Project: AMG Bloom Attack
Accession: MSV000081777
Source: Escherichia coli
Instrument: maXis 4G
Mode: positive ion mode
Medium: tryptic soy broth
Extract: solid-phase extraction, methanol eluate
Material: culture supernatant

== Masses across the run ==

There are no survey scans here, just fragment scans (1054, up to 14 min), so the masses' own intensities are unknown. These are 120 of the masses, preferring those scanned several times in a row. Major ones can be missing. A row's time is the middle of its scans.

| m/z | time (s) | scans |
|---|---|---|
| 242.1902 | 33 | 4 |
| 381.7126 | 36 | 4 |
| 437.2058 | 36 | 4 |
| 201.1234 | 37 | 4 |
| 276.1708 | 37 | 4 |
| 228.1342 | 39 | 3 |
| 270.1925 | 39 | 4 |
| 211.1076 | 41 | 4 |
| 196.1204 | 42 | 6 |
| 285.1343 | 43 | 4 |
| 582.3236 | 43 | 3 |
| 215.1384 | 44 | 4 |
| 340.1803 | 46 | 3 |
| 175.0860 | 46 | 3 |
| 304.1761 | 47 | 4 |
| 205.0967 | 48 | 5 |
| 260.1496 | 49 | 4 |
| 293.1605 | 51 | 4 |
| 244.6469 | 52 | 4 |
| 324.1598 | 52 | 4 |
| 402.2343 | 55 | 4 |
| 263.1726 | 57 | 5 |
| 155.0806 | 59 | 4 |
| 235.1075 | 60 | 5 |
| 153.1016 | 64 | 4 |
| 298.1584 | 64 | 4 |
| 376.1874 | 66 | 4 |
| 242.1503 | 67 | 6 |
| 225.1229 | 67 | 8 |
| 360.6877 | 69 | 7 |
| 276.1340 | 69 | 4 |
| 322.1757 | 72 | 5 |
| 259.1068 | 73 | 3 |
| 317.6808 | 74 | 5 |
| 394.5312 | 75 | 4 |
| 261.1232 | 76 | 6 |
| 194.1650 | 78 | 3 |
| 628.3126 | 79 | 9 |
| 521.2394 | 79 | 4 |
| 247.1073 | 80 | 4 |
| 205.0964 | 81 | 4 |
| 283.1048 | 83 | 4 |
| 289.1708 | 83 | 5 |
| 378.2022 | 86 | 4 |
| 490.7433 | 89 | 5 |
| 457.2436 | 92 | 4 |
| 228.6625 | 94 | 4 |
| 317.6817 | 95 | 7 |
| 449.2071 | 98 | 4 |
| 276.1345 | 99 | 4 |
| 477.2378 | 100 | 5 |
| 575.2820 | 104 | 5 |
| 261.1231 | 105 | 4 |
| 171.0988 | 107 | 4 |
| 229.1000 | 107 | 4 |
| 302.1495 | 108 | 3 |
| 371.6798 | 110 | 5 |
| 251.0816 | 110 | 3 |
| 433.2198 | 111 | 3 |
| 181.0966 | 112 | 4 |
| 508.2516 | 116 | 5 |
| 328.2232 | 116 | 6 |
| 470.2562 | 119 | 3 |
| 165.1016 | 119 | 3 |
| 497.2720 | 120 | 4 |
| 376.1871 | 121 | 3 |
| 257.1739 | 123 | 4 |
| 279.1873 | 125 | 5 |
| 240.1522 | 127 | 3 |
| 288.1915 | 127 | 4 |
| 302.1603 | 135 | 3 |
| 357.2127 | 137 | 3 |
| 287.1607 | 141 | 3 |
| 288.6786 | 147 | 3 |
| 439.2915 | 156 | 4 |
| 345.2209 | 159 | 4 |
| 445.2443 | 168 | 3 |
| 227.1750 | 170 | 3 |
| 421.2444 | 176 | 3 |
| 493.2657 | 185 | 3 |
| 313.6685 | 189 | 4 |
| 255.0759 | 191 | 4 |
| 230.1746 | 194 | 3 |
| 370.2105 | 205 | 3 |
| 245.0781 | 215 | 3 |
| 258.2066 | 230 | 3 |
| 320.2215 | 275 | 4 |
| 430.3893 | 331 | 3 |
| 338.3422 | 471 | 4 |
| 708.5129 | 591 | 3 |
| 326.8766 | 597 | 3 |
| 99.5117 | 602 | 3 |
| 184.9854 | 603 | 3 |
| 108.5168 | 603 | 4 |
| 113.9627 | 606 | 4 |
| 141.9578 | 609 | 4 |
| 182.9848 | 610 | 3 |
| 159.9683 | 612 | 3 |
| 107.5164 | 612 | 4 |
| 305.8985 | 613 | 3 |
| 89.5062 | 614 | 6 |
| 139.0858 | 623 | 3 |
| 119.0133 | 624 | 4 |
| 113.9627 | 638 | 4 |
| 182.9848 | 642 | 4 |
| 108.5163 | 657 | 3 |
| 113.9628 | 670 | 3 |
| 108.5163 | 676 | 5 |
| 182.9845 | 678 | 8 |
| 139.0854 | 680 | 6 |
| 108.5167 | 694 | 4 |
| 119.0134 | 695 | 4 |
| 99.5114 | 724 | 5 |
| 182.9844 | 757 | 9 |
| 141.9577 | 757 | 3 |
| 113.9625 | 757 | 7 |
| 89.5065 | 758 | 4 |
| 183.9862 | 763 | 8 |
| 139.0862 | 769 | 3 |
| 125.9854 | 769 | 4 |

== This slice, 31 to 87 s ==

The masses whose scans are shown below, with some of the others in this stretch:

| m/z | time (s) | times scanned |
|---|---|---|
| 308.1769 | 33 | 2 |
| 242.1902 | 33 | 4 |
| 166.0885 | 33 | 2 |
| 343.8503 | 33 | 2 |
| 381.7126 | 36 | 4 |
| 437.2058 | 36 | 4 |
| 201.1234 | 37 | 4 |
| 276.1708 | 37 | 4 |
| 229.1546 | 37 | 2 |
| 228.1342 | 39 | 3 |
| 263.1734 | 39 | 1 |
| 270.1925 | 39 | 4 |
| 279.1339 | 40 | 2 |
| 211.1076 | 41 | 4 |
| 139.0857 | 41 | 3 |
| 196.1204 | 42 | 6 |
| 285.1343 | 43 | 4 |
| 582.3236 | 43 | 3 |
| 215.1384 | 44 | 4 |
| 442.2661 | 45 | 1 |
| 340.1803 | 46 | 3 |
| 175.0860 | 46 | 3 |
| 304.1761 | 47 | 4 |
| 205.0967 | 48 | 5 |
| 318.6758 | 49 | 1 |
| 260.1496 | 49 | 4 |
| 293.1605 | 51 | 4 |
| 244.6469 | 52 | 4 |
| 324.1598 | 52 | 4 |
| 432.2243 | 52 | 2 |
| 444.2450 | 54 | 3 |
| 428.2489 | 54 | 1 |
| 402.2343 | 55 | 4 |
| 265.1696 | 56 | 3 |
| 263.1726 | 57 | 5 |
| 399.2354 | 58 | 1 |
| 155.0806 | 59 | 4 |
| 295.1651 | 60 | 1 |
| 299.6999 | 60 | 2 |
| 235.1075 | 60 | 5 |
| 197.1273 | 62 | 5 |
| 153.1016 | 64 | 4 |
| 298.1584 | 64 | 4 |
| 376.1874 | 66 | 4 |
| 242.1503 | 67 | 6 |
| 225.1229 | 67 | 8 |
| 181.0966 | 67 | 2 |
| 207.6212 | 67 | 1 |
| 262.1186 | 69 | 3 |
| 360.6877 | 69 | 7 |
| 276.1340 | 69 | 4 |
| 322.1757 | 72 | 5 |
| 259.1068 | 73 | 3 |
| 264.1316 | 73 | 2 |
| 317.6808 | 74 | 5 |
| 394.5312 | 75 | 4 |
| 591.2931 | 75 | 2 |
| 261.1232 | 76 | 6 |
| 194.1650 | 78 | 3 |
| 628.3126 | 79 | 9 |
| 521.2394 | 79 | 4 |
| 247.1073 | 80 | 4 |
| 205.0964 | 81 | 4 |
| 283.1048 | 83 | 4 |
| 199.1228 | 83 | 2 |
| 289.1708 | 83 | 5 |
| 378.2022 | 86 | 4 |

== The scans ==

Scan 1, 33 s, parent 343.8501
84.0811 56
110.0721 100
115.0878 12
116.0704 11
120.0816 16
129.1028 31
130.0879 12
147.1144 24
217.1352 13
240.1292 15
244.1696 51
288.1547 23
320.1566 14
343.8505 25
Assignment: By mass alone: 116.0704 C5H10NO2+, 115.0878 C5H11N2O+, 84.0811 C5H10N+.

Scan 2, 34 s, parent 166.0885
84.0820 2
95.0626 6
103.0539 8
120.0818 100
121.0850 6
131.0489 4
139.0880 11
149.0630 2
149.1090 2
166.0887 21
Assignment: [M+H]+ of C9H11NO2; best candidate, uncertain: Phenylalanine, NC(Cc1ccccc1)C(=O)O. Class: Carboxylic acids and derivatives.
Peak assignments:
131.0489 C9H7O+
120.0818 C8H10N+
103.0539 C8H7+
Ranked candidates for C9H11NO2 [M+H]+:
Phenylalanine, NC(Cc1ccccc1)C(=O)O 0.67
not listed 0.33

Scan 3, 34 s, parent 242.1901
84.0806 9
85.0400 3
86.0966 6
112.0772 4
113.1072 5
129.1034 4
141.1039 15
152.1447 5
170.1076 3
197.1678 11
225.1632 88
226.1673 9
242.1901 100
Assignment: Precursor loses NH3 to 225.1632. Tentative formulas, best first: C17H24N+ 0.86. Top candidate: [M+H]+ of C17H23N. If C17H24N+: peaks explained: 225.1632 C17H21+, 86.0966 C5H12N+, 84.0806 C5H10N+.

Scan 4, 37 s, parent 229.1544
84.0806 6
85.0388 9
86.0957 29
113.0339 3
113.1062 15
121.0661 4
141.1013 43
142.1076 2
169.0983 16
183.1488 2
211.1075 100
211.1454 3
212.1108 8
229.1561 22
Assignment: Ion formula C11H21N2O3+; adduct and structure open. Class: Carboxylic acids and derivatives.
Peak assignments:
229.1561 C11H21N2O3+ precursor
169.0983 C8H13N2O2+
141.1013 C7H13N2O+
121.0661 C8H9O+
113.1062 C6H13N2+
86.0957 C5H12N+
85.0388 C3H5N2O+
84.0806 C5H10N+

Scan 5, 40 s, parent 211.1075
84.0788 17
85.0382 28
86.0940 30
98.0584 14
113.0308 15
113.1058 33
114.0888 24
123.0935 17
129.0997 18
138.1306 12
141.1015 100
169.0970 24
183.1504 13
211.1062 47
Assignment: Ion formula probably C10H15N2O3+. Possibly formed in the source.
Peak assignments:
211.1062 C10H15N2O3+ precursor
169.0970 C8H13N2O2+
141.1015 C7H13N2O+
113.1058 C6H13N2+
98.0584 C5H8NO+
85.0382 C3H5N2O+

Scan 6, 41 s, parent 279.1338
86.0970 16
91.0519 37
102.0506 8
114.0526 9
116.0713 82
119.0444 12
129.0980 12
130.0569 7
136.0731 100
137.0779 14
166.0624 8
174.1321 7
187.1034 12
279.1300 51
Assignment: [M+H]+ of C14H18N2O4; a weak lead is tyrosyl-proline, NC(Cc1ccc(O)cc1)C(=O)N1CCCC1C(=O)O or something close to it.
Peak assignments:
279.1300 C14H19N2O4+ precursor
119.0444 C3H7N2O3+
116.0713 C5H10NO2+
86.0970 C5H12N+
Ranked candidates for C14H18N2O4 [M+H]+:
tyrosyl-proline, NC(Cc1ccc(O)cc1)C(=O)N1CCCC1C(=O)O 0.41
not listed 0.59

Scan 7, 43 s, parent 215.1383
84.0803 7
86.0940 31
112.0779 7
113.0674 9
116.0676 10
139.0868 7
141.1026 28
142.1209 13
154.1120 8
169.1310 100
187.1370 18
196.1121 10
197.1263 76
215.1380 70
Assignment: Ion formula C10H19N2O3+; adduct and structure open. A better scan would help confirm this.

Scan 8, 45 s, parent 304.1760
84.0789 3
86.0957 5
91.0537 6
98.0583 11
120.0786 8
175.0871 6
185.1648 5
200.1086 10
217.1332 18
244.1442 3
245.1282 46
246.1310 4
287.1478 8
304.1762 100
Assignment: Likely N=C(N)NCCCC1NC(=O)C(Cc2ccccc2)NC1=O or a close isomer (C15H21N5O2, [M+H]+).
Peak assignments:
304.1762 C15H22N5O2+ precursor
287.1478 C15H19N4O2+
245.1282 C14H17N2O2+
244.1442 C14H18N3O+
217.1332 C13H17N2O+
175.0871 C10H11N2O+
91.0537 C7H7+
86.0957 C5H12N+
84.0789 C5H10N+

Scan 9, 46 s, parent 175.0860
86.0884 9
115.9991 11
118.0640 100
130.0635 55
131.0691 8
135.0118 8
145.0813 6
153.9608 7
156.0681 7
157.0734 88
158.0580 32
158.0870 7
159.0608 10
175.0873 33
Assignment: Likely formula C10H10N2O ([M+H]+, ion C10H11N2O+). A better scan would help confirm this.
Peak assignments:
175.0873 C10H11N2O+ precursor
158.0580 C10H8NO+
130.0635 C9H8N+
118.0640 C8H8N+
Ranked candidates for C10H10N2O [M+H]+:
2-amino-1-(1H-indol-3-yl)ethanone, NCC(=O)c1c[nH]c2ccccc12 0.31
not listed 0.69

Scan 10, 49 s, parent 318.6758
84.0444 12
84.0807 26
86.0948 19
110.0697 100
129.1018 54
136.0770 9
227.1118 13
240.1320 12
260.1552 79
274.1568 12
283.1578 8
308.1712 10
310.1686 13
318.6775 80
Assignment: By mass alone: 86.0948 C5H12N+, 84.0807 C5H10N+, 84.0444 C4H6NO+.

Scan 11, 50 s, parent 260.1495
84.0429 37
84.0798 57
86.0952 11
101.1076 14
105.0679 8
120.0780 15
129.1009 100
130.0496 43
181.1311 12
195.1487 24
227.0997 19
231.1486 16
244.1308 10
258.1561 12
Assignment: Ion formula probably C12H22NO5+. The call may need more than this one scan.

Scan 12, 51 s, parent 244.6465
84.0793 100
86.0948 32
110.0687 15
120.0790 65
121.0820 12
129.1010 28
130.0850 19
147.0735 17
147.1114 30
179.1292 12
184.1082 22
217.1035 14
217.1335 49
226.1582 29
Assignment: No confident match or formula.

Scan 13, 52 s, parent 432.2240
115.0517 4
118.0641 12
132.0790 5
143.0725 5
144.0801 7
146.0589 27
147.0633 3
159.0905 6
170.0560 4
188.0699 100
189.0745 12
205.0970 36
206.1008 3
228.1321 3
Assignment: [M+H]+ of C21H29N5O5; a weak lead is CC(C)CC(NC(=O)C(N)CC(N)=O)C(=O)NC(Cc1c[nH]c2ccccc12)C(=O)O or something close to it.
Peak assignments:
205.0970 C11H13N2O2+
188.0699 C11H10NO2+
159.0905 C10H11N2+
146.0589 C9H8NO+
144.0801 C10H10N+
132.0790 C9H10N+
118.0641 C8H8N+
Ranked candidates for C21H29N5O5 [M+H]+:
CC(C)CC(NC(=O)C(N)CC(N)=O)C(=O)NC(Cc1c[nH]c2ccccc12)C(=O)O 0.23
CCC(C)C(NC(=O)C(N)CC(N)=O)C(=O)NC(Cc1c[nH]c2ccccc12)C(=O)O 0.07
not listed 0.70

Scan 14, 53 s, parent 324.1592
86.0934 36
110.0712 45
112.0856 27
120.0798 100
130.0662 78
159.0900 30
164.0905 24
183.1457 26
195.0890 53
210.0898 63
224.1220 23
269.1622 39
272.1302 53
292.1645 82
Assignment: Unknown.

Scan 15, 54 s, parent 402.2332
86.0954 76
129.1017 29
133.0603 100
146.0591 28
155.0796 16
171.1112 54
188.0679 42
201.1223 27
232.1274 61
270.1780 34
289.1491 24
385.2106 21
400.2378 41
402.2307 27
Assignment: Likely formula C17H31N5O6 ([M+H]+, ion C17H32N5O6+). A better scan would help confirm this.
Peak assignments:
402.2307 C17H32N5O6+ precursor
385.2106 C17H29N4O6+
289.1491 C11H21N4O5+
232.1274 C9H18N3O4+
201.1223 C9H17N2O3+
146.0591 C9H8NO+
133.0603 C4H9N2O3+
129.1017 C6H13N2O+
86.0954 C5H12N+

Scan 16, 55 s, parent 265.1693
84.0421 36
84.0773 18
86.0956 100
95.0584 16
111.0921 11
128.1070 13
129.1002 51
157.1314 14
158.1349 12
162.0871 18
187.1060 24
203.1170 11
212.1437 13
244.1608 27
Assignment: By mass alone: 111.0921 C6H11N2+, 86.0956 C5H12N+.

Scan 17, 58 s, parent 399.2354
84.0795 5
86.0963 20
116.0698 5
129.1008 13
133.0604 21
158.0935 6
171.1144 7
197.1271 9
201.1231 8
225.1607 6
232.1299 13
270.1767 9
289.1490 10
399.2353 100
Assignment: Ion formula probably C17H31N6O5+.
Peak assignments:
399.2353 C17H31N6O5+ precursor
289.1490 C11H21N4O5+
270.1767 C8H24N5O5+
232.1299 C9H18N3O4+
225.1607 C12H21N2O2+
201.1231 C9H17N2O3+
197.1271 C10H17N2O2+
133.0604 C4H9N2O3+
116.0698 C5H10NO2+
86.0963 C5H12N+
84.0795 C5H10N+

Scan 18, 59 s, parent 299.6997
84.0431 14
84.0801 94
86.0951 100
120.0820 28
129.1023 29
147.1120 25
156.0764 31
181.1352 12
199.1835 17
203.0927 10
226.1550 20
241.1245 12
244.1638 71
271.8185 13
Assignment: By mass alone: 86.0951 C5H12N+, 84.0801 C5H10N+.

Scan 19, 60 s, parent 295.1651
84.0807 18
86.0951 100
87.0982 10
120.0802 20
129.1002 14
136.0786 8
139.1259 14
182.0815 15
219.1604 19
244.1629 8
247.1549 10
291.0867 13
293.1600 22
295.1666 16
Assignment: [M+H]+ of C15H22N2O4; a weak lead is H-Leu-Tyr-OH, CC(C)CC(N)C(=O)NC(Cc1ccc(O)cc1)C(=O)O or something close to it.
Peak assignments:
182.0815 C9H12NO3+
120.0802 C8H10N+
86.0951 C5H12N+
84.0807 C5H10N+
Ranked candidates for C15H22N2O4 [M+H]+:
H-Leu-Tyr-OH, CC(C)CC(N)C(=O)NC(Cc1ccc(O)cc1)C(=O)O 0.21
Ile-Tyr, CCC(C)C(N)C(=O)NC(Cc1ccc(O)cc1)C(=O)O 0.04
not listed 0.75

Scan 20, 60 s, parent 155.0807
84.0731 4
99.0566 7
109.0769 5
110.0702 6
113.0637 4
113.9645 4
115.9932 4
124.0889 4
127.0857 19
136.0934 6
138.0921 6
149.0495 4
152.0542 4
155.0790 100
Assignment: Precursor loses CO to 127.0857. By mass alone: 109.0769 C6H9N2+, 99.0566 C4H7N2O+.

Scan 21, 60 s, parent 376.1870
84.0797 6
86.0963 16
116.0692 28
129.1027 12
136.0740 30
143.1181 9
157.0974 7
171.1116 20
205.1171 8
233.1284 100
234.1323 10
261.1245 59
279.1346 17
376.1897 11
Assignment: [M+H]+ of C19H25N3O5; a weak lead is Pro-Tyr-Pro, O=C(NC(Cc1ccc(O)cc1)C(=O)N1CCCC1C(=O)O)C1CCCN1 or something close to it.
Peak assignments:
376.1897 C19H26N3O5+ precursor
279.1346 C14H19N2O4+
261.1245 C14H17N2O3+
233.1284 C13H17N2O2+
205.1171 C8H17N2O4+
171.1116 C8H15N2O2+
157.0974 C7H13N2O2+
143.1181 C7H15N2O+
136.0740 C8H10NO+
129.1027 C6H13N2O+
116.0692 C5H10NO2+
86.0963 C5H12N+
84.0797 C5H10N+

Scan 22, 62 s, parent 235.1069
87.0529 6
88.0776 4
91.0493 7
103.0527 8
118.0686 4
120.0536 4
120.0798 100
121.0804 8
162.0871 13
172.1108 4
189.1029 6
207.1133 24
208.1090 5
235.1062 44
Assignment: [M+H]+ of C12H14N2O3; a weak lead is CYCLO(-PHE-SER), O=C1NC(Cc2ccccc2)C(=O)NC1CO or something close to it.
Peak assignments:
235.1062 C12H15N2O3+ precursor
207.1133 C11H15N2O2+
189.1029 C11H13N2O+
120.0798 C8H10N+
103.0527 C8H7+
91.0493 C2H7N2O2+

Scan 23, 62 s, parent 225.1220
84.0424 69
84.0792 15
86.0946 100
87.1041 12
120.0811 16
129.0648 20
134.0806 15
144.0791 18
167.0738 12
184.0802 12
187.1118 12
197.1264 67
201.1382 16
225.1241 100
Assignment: Ion formula C11H17N2O3+; adduct and structure open. A better scan would help confirm this.
Peak assignments:
225.1241 C11H17N2O3+ precursor
197.1264 C10H17N2O2+
144.0791 C10H10N+
134.0806 C5H12NO3+
129.0648 C5H9N2O2+
120.0811 C8H10N+
86.0946 C5H12N+
84.0792 C5H10N+
Ranked candidates for C11H18N2O4 [M+H-H2O]+:
Pyroglutamylleucine, CC(C)CC(NC(=O)C1CCC(=O)N1)C(=O)O 0.15
CC(C)CC1NC(=O)C(CCC(=O)O)NC1=O 0.05
3-(5-butan-2-yl-3,6-dioxopiperazin-2-yl)propanoic acid, CCC(C)C1NC(=O)C(CCC(=O)O)NC1=O 0.04
not listed 0.76

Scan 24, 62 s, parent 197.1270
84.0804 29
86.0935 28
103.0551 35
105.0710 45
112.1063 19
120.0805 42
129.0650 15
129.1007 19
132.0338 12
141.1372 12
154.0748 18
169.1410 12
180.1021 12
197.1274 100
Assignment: Likely formula C10H16N2O2 ([M+H]+, ion C10H17N2O2+). A better scan would help confirm this.
Peak assignments:
197.1274 C10H17N2O2+ precursor
180.1021 C10H14NO2+
141.1372 C8H17N2+
129.1007 C6H13N2O+
129.0650 C5H9N2O2+
120.0805 C8H10N+
105.0710 C8H9+
103.0551 C8H7+
84.0804 C5H10N+

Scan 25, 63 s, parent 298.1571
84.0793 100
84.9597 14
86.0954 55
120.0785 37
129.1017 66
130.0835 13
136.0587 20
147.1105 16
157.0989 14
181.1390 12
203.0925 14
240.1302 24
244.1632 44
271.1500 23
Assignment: By mass alone: 86.0954 C5H12N+, 84.0793 C5H10N+.

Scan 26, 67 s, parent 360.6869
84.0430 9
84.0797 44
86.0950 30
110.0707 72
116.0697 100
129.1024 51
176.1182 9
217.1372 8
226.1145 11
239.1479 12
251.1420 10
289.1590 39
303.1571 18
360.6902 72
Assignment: By mass alone: 116.0697 C5H10NO2+, 86.0950 C5H12N+, 84.0797 C5H10N+.

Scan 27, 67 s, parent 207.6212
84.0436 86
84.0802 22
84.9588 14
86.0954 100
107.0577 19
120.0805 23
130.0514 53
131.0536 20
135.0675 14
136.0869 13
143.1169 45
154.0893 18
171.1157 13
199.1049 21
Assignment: Unknown.

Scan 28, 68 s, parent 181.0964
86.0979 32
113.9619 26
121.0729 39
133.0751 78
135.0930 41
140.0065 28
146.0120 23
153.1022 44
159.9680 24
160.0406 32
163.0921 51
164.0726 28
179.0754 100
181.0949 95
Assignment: Ion formula probably C9H13N2O2+. Some main peaks are unassigned, so the spectrum may be mixed.

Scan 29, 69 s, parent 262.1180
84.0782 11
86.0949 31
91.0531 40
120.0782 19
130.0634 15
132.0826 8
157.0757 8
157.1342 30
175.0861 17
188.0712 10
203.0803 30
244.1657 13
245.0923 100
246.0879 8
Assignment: [M+H]+ of C13H15N3O3; a weak lead is Glycyl-tryptophan, NCC(=O)NC(Cc1c[nH]c2ccccc12)C(=O)O or something close to it.
Peak assignments:
246.0879 C12H12N3O3+
245.0923 C13H13N2O3+
203.0803 C11H11N2O2+
188.0712 C11H10NO2+
175.0861 C10H11N2O+
157.0757 C10H9N2+
130.0634 C9H8N+
91.0531 C7H7+
86.0949 C5H12N+
Ranked candidates for C13H15N3O3 [M+H]+:
Glycyl-tryptophan, NCC(=O)NC(Cc1c[nH]c2ccccc12)C(=O)O 0.25
Trp-gly, NC(Cc1c[nH]c2ccccc12)C(=O)NCC(=O)O 0.06
not listed 0.69

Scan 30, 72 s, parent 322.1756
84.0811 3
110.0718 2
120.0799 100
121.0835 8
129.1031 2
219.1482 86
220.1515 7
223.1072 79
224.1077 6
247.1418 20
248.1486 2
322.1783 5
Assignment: Likely Val-Phe-Gly, CC(C)C(N)C(=O)NC(Cc1ccccc1)C(=O)NCC(=O)O or a close isomer (C16H23N3O4, [M+H]+).
Peak assignments:
322.1783 C16H24N3O4+ precursor
247.1418 C14H19N2O2+
223.1072 C11H15N2O3+
219.1482 C13H19N2O+
120.0799 C8H10N+

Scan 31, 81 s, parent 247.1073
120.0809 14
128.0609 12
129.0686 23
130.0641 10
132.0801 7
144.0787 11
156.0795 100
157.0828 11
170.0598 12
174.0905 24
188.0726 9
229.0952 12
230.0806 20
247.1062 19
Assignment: Likely formula C13H14N2O3 ([M+H]+, ion C13H15N2O3+).
Peak assignments:
247.1062 C13H15N2O3+ precursor
230.0806 C13H12NO3+
229.0952 C13H13N2O2+
174.0905 C11H12NO+
170.0598 C11H8NO+
156.0795 C11H10N+
144.0787 C10H10N+
132.0801 C9H10N+
130.0641 C9H8N+
129.0686 C10H9+
120.0809 C8H10N+
Ranked candidates for C13H14N2O3 [M+H]+:
O=C(O)C1Cc2c([nH]c3ccccc23)C(CO)N1 0.43
2-amino-5-(1H-indol-3-yl)-4-oxopentanoic acid, NC(CC(=O)Cc1c[nH]c2ccccc12)C(=O)O 0.04
not listed 0.53

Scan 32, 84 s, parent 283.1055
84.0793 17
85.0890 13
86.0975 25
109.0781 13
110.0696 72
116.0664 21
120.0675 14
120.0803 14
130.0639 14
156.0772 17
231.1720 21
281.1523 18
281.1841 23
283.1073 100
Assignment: [M+Na]+ of C14H16N2O3: cyclo(tyrosyl-prolyl), O=C1NC(Cc2ccc(O)cc2)C(=O)N2CCCC12, or an isomer much like it. This ion alone may not settle the call.
Peak assignments:
283.1073 C14H16N2NaO3+ precursor
156.0772 C9H11NNa+
120.0803 C8H10N+
86.0975 C5H12N+
84.0793 C5H10N+

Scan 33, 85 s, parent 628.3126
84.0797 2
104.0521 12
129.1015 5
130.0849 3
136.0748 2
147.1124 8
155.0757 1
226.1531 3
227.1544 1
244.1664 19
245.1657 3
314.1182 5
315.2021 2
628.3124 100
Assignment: Likely formula C27H45N7O8S ([M+H]+, ion C27H46N7O8S+). Class: Polypeptides.
Peak assignments:
628.3124 C27H46N7O8S+ precursor
315.2021 C14H27N4O4+
227.1544 C15H19N2+
147.1124 C6H15N2O2+
136.0748 C8H10NO+
129.1015 C6H13N2O+
104.0521 C4H10NS+
84.0797 C5H10N+
Ranked candidates for C27H45N7O8S [M+H]+:
CSCCC(NC(=O)C(C)NC(=O)C1CCC(=O)N1)C(=O)NC(C)C(=O)N1CCCC1C(=O)NC(CCCCN)C(=O)O (in silico) 0.20
not listed 0.80

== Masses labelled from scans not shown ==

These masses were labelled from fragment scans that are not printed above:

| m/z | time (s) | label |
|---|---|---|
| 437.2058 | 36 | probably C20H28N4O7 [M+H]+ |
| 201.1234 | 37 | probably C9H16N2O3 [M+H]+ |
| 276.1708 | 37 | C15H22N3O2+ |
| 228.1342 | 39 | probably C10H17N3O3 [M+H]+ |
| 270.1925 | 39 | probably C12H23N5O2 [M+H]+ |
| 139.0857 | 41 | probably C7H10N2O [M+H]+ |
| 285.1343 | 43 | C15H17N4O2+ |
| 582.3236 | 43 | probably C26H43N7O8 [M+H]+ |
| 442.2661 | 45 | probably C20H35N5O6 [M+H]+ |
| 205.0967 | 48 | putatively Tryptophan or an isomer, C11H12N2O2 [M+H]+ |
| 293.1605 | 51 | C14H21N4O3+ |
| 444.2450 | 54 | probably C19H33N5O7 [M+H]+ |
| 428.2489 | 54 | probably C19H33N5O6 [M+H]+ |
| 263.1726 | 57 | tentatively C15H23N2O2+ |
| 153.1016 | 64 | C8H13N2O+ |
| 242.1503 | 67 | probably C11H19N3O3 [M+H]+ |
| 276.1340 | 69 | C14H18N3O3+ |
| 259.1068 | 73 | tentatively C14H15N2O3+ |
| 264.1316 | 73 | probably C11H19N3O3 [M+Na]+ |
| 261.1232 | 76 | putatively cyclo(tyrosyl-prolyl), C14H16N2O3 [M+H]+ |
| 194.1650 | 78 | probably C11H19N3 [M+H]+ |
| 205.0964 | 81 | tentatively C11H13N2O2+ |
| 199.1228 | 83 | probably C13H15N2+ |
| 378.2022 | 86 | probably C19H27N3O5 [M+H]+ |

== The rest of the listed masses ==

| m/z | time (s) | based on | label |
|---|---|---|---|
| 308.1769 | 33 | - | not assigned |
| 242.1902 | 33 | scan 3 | not assigned |
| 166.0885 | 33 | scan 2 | tentatively Phenylalanine, C9H11NO2 [M+H]+ |
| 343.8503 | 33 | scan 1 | not assigned |
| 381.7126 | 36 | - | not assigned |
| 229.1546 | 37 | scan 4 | C11H21N2O3+ |
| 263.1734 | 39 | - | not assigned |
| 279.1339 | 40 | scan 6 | tentatively tyrosyl-proline or an isomer, C14H18N2O4 [M+H]+ |
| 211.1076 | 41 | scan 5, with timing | probably [M+H-NH3]+ of the molecule that gives 228.1342 (C10H17N3O3) |
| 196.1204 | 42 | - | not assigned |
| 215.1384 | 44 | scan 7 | probably C10H19N2O3+ |
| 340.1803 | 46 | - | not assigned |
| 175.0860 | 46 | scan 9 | probably C10H10N2O [M+H]+ |
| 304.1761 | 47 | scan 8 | likely N=C(N)NCCCC1NC(=O)C(Cc2ccccc2)NC1=O or an isomer, C15H21N5O2 [M+H]+ |
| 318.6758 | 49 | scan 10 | not assigned |
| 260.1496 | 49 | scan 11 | tentatively C12H22NO5+ |
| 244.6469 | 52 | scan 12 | not assigned |
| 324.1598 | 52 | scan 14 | not assigned |
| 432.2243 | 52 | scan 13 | tentatively CC(C)CC(NC(=O)C(N)CC(N)=O)C(=O)NC(Cc1c[nH]c2ccccc12)C(=O)O or an isomer, C21H29N5O5 [M+H]+ |
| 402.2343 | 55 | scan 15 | probably C17H31N5O6 [M+H]+ |
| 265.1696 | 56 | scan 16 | not assigned |
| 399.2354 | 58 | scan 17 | tentatively C17H31N6O5+ |
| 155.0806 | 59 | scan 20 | not assigned |
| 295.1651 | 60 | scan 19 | tentatively H-Leu-Tyr-OH or an isomer, C15H22N2O4 [M+H]+ |
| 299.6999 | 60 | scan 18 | not assigned |
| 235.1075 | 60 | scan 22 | tentatively CYCLO(-PHE-SER) or an isomer, C12H14N2O3 [M+H]+ |
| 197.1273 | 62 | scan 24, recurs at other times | probably C10H16N2O2 [M+H]+ (perhaps background, or a peak's tail) |
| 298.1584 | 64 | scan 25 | not assigned |
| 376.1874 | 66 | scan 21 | tentatively Pro-Tyr-Pro or an isomer, C19H25N3O5 [M+H]+ |
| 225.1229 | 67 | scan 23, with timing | probably [M+H-NH3]+ of the molecule that gives 242.1503 (C11H19N3O3) |
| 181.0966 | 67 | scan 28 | tentatively C9H13N2O2+ (the spectrum may be mixed) |
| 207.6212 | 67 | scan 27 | not assigned |
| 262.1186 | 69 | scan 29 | tentatively Glycyl-tryptophan or an isomer, C13H15N3O3 [M+H]+ |
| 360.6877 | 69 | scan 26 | not assigned |
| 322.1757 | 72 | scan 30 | likely Val-Phe-Gly or an isomer, C16H23N3O4 [M+H]+ |
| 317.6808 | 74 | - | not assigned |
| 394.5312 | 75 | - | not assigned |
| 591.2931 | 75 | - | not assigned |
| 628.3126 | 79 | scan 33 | probably C27H45N7O8S [M+H]+ |
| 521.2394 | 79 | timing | probably [2M+H]+ of the molecule that gives 283.1048 (likely cyclo(tyrosyl-prolyl) or an isomer) |
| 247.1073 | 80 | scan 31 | probably C13H14N2O3 [M+H]+ |
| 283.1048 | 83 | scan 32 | likely cyclo(tyrosyl-prolyl) or an isomer, C14H16N2O3 [M+Na]+ |
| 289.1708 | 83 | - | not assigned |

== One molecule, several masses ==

- At 39 s, 2 masses probably come from one molecule, C10H17N3O3: 228.1342 [M+H]+ and 211.1076 [M+H-NH3]+.
- At 67 s, 2 masses probably come from one molecule, C11H19N3O3: 242.1503 [M+H]+ and 225.1229 [M+H-NH3]+.
- At 83 s, 2 masses probably come from one molecule, likely cyclo(tyrosyl-prolyl) or an isomer (C14H16N2O3): 283.1048 [M+Na]+ and 521.2394 [2M+H]+.